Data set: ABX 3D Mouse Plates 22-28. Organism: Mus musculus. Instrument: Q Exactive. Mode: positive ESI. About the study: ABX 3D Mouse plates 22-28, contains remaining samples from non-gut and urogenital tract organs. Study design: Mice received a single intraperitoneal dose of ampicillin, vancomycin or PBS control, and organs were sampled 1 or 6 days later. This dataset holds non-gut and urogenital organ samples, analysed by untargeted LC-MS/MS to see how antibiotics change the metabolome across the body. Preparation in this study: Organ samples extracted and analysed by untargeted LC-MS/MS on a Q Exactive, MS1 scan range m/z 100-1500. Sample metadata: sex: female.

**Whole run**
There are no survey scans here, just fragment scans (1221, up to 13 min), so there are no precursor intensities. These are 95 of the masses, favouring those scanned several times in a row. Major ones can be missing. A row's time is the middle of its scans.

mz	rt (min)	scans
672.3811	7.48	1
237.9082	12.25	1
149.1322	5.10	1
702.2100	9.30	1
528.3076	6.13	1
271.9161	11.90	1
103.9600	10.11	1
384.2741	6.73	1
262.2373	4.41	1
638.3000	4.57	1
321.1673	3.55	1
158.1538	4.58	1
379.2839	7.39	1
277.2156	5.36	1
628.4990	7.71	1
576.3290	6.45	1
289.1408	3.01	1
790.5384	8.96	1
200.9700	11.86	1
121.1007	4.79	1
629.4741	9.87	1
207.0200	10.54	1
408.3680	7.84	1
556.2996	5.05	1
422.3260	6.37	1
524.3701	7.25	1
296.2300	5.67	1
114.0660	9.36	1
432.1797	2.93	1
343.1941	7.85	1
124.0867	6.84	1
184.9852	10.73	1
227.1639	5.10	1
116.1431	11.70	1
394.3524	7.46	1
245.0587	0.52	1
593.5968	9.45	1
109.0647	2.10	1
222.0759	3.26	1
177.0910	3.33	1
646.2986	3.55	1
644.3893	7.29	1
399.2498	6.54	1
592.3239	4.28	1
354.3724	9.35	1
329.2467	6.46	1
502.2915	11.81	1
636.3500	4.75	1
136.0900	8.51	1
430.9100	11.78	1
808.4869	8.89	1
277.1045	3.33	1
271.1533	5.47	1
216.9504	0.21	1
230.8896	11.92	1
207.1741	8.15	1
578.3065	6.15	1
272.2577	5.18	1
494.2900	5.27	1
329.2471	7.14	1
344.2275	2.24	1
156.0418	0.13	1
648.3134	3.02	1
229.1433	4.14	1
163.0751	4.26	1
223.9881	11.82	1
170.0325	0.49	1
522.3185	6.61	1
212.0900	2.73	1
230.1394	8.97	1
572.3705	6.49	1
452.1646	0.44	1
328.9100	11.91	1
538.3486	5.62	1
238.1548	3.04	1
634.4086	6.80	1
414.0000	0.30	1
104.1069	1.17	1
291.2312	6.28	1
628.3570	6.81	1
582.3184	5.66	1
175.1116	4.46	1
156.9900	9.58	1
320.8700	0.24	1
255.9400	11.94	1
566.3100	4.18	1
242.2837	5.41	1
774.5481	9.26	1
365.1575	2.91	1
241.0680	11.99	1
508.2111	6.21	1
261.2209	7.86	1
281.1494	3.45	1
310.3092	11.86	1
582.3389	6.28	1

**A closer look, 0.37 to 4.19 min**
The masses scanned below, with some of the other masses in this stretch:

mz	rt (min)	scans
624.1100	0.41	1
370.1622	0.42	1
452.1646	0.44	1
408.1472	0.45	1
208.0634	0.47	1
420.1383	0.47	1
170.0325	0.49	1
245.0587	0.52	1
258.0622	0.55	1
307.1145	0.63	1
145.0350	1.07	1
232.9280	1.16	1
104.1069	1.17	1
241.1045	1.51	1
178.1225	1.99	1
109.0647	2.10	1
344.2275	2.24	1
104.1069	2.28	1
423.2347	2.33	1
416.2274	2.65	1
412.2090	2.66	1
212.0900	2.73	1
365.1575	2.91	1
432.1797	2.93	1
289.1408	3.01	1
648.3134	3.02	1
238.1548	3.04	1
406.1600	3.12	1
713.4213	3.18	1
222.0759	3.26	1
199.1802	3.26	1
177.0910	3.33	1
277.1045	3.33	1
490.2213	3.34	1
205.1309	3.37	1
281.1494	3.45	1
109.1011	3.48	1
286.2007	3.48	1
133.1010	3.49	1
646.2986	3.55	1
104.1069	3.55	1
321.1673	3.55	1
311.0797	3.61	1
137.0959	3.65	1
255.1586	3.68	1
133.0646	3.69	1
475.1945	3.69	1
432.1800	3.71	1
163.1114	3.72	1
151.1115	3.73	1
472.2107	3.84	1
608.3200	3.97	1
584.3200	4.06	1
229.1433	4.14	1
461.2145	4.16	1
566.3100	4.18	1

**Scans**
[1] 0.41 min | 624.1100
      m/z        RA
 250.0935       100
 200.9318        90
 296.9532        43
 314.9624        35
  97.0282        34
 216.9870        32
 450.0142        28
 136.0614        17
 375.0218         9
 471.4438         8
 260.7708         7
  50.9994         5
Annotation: Small ions: 136.0614 C5H6N5+, 97.0282 C5H5O2+. Commonly read as 136.0614 (protonated adenine), though other structures fit.

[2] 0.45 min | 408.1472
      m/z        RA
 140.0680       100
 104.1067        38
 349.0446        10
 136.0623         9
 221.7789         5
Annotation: Assigned product ions: 140.0680 C5H11NNaO2+, 104.1067 C5H14NO+. Ion formula probably C14H27NNaO11+. Confidence 0.51.

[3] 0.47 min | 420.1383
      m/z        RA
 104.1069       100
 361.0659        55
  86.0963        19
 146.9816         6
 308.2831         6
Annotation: Losses from the precursor: C3H9N to 361.0659. Small ions: 104.1069 C5H14NO+, 86.0963 C5H12N+. Commonly read as 104.1069 (choline), 86.0963 (leucine or isoleucine immonium), though other structures fit. Formula candidates: C15H28NNaO9P+ 0.28.

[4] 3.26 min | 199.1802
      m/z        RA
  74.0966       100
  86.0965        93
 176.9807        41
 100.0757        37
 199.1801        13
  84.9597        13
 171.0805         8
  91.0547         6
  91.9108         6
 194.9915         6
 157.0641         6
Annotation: Composition C11H23N2O+; not identified further. Confidence 0.98.

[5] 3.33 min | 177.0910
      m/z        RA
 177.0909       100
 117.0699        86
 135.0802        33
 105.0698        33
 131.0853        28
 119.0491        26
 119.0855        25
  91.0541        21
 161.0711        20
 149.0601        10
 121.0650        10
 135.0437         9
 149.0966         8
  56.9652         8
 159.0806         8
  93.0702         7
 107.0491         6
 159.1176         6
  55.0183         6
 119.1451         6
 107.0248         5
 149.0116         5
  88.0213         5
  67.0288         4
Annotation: Composition C11H13O2+; not identified further. Confidence 1.00.

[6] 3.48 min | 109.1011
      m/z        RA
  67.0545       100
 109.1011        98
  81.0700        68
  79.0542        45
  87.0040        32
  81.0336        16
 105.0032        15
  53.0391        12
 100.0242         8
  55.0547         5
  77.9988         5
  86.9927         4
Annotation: Composition C8H13+; not identified further. Confidence 1.00.

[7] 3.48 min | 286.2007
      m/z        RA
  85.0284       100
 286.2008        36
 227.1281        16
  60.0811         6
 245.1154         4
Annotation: Peaks explained: 227.1281 C12H19O4+, 85.0284 C4H5O2+, 60.0811 C3H10N+. Lipid: CAR 8:1 (C15H27NO4, [M+H]+). The chain is known only by its carbons and double bonds.

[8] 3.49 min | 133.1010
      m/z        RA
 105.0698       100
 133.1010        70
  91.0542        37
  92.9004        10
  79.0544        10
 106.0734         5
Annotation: Composition C10H13+; not identified further. Confidence 1.00.

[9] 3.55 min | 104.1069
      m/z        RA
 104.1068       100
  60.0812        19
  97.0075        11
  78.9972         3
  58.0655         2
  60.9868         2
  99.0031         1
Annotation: Fragments: 60.0812 C3H10N+, 58.0655 C3H8N+. Best structure, with high confidence: Choline, C[N+](C)(C)CCO (C5H14NO, [M]+). Confidence 0.95. Class: Organonitrogen compounds.
Candidates for C5H14NO [M]+, with the chance of each: 0.95 Choline, C[N+](C)(C)CCO; 0.05 other

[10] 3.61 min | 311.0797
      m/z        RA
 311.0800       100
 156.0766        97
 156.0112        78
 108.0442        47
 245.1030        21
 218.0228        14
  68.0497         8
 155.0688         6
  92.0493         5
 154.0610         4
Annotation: Sulfadimethoxine, C12H14N4O4S, [M+H]+, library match (level 2). SMILES COc1cc(NS(=O)(=O)c2ccc(N)cc2)nc(OC)n1 The spectrum does not separate it from Sulfadoxine (COc1ncnc(NS(=O)(=O)c2ccc(N)cc2)c1OC). (Benzenoids > Benzene and substituted derivatives)

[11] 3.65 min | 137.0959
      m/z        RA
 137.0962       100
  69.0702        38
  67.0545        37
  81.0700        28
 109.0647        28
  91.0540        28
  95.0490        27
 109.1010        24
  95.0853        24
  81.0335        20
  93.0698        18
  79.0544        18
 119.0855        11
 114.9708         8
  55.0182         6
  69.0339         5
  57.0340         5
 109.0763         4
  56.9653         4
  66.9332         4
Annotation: Assigned ions: 109.0647 C7H9O+, 81.0700 C6H9+, 69.0702 C5H9+, 67.0545 C5H7+. Composition C9H13O+; not identified further. Confidence 1.00.

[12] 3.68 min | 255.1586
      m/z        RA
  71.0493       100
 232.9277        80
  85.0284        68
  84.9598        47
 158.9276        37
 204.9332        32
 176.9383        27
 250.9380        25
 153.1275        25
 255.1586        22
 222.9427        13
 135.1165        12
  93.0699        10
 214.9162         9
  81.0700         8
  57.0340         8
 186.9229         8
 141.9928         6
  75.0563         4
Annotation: Composition C14H23O4+; not identified further. A better scan would help confirm this. Much of the strong signal is not assigned to this ion.

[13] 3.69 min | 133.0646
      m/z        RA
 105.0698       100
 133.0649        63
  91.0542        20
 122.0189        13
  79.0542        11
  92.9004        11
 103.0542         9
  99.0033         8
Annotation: Composition C9H9O+; not identified further. Confidence 1.00.

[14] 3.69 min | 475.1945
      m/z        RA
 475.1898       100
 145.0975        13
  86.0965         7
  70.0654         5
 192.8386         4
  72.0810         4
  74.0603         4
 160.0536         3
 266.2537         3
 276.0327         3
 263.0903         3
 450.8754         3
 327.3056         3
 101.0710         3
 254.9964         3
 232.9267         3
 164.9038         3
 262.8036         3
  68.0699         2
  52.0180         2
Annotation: Small ions: 145.0975 C6H13N2O2+, 86.0965 C5H12N+, 74.0603 C3H8NO+, 72.0810 C4H10N+, 70.0654 C4H8N+. Commonly read as 86.0965 (leucine or isoleucine immonium), 70.0654 (proline immonium), though other structures fit.

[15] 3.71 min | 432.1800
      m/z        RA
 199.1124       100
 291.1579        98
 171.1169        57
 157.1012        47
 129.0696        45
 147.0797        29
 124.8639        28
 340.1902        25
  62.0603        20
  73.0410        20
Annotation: Small ions: 171.1169 C13H15+, 157.1012 C12H13+, 129.0696 C10H9+, 62.0603 C2H8NO+.

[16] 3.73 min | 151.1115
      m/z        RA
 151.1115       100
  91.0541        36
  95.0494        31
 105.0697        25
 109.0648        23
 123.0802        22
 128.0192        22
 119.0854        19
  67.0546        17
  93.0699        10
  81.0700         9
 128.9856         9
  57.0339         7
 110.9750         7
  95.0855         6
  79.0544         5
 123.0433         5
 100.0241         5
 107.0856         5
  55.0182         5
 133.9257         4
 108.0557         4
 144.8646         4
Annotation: Peaks explained: 123.0802 C8H11O+, 119.0854 C9H11+, 109.0648 C7H9O+, 105.0697 C8H9+, 95.0494 C6H7O+, 91.0541 C7H7+. Composition C10H15O+; not identified further. Confidence 1.00.

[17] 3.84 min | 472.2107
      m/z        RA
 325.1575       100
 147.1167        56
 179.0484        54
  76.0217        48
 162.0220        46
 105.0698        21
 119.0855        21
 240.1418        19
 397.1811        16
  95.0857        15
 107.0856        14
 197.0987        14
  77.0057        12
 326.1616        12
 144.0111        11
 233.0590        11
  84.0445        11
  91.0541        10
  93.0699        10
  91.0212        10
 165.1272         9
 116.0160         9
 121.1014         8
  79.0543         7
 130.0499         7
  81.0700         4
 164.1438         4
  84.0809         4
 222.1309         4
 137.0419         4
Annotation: C21H34N3O7S+; most likely C21H33N3O7S as [M+H]+. No structure assigned. Confidence 0.92. Class: Carboxylic acids and derivatives.

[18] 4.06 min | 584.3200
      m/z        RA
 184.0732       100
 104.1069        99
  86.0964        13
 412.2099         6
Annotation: Small ions: 104.1069 C5H14NO+, 86.0964 C5H12N+. Commonly read as 104.1069 (choline), though other structures fit.

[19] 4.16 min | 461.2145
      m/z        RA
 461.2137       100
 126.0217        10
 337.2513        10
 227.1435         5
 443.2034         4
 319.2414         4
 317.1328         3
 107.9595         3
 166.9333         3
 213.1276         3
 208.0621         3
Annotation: Losses from the precursor: H2O to 443.2034. Ion formula probably C23H34NaO8+. A better scan would help confirm this.

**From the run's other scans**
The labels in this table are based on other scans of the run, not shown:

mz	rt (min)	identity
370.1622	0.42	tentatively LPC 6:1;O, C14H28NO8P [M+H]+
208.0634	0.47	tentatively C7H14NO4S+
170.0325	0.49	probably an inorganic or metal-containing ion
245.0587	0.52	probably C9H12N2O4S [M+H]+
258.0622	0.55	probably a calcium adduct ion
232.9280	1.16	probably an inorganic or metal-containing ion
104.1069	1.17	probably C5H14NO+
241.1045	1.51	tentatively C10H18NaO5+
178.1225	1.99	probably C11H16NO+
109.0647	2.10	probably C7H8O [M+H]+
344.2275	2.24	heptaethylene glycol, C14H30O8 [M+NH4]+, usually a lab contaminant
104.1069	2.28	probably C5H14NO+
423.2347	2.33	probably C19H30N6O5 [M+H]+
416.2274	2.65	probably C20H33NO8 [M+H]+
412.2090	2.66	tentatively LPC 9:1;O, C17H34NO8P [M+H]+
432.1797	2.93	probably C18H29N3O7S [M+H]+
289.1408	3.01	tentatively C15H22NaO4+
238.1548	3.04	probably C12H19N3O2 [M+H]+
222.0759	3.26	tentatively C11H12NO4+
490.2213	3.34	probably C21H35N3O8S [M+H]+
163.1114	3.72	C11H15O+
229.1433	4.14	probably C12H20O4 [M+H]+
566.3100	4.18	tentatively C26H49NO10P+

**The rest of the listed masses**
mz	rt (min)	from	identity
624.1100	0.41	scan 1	unassigned
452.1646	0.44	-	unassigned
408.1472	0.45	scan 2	tentatively C14H27NNaO11+
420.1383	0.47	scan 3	unassigned
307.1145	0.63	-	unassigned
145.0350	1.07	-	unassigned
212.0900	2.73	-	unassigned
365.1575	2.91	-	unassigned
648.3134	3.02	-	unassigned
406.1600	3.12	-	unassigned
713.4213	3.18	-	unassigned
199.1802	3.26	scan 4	C11H23N2O+
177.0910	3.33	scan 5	C11H13O2+
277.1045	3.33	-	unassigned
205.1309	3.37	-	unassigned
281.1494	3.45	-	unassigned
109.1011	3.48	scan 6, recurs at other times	C8H13+ (perhaps background, or a peak's tail)
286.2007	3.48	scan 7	CAR 8:1, C15H27NO4 [M+H]+
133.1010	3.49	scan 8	C10H13+
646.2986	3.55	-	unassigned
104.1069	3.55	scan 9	Choline, C5H14NO [M]+
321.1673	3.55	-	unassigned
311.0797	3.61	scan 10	putatively Sulfadimethoxine or an isomer, C12H14N4O4S [M+H]+, often an added standard
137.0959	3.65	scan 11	C9H13O+
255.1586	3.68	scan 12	probably C14H23O4+ (the spectrum may be mixed)
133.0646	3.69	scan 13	C9H9O+
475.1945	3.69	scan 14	unassigned
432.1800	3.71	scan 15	unassigned
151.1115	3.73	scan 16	C10H15O+
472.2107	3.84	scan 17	probably C21H33N3O7S [M+H]+
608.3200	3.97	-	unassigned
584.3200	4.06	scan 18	unassigned
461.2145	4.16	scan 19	tentatively C23H34NaO8+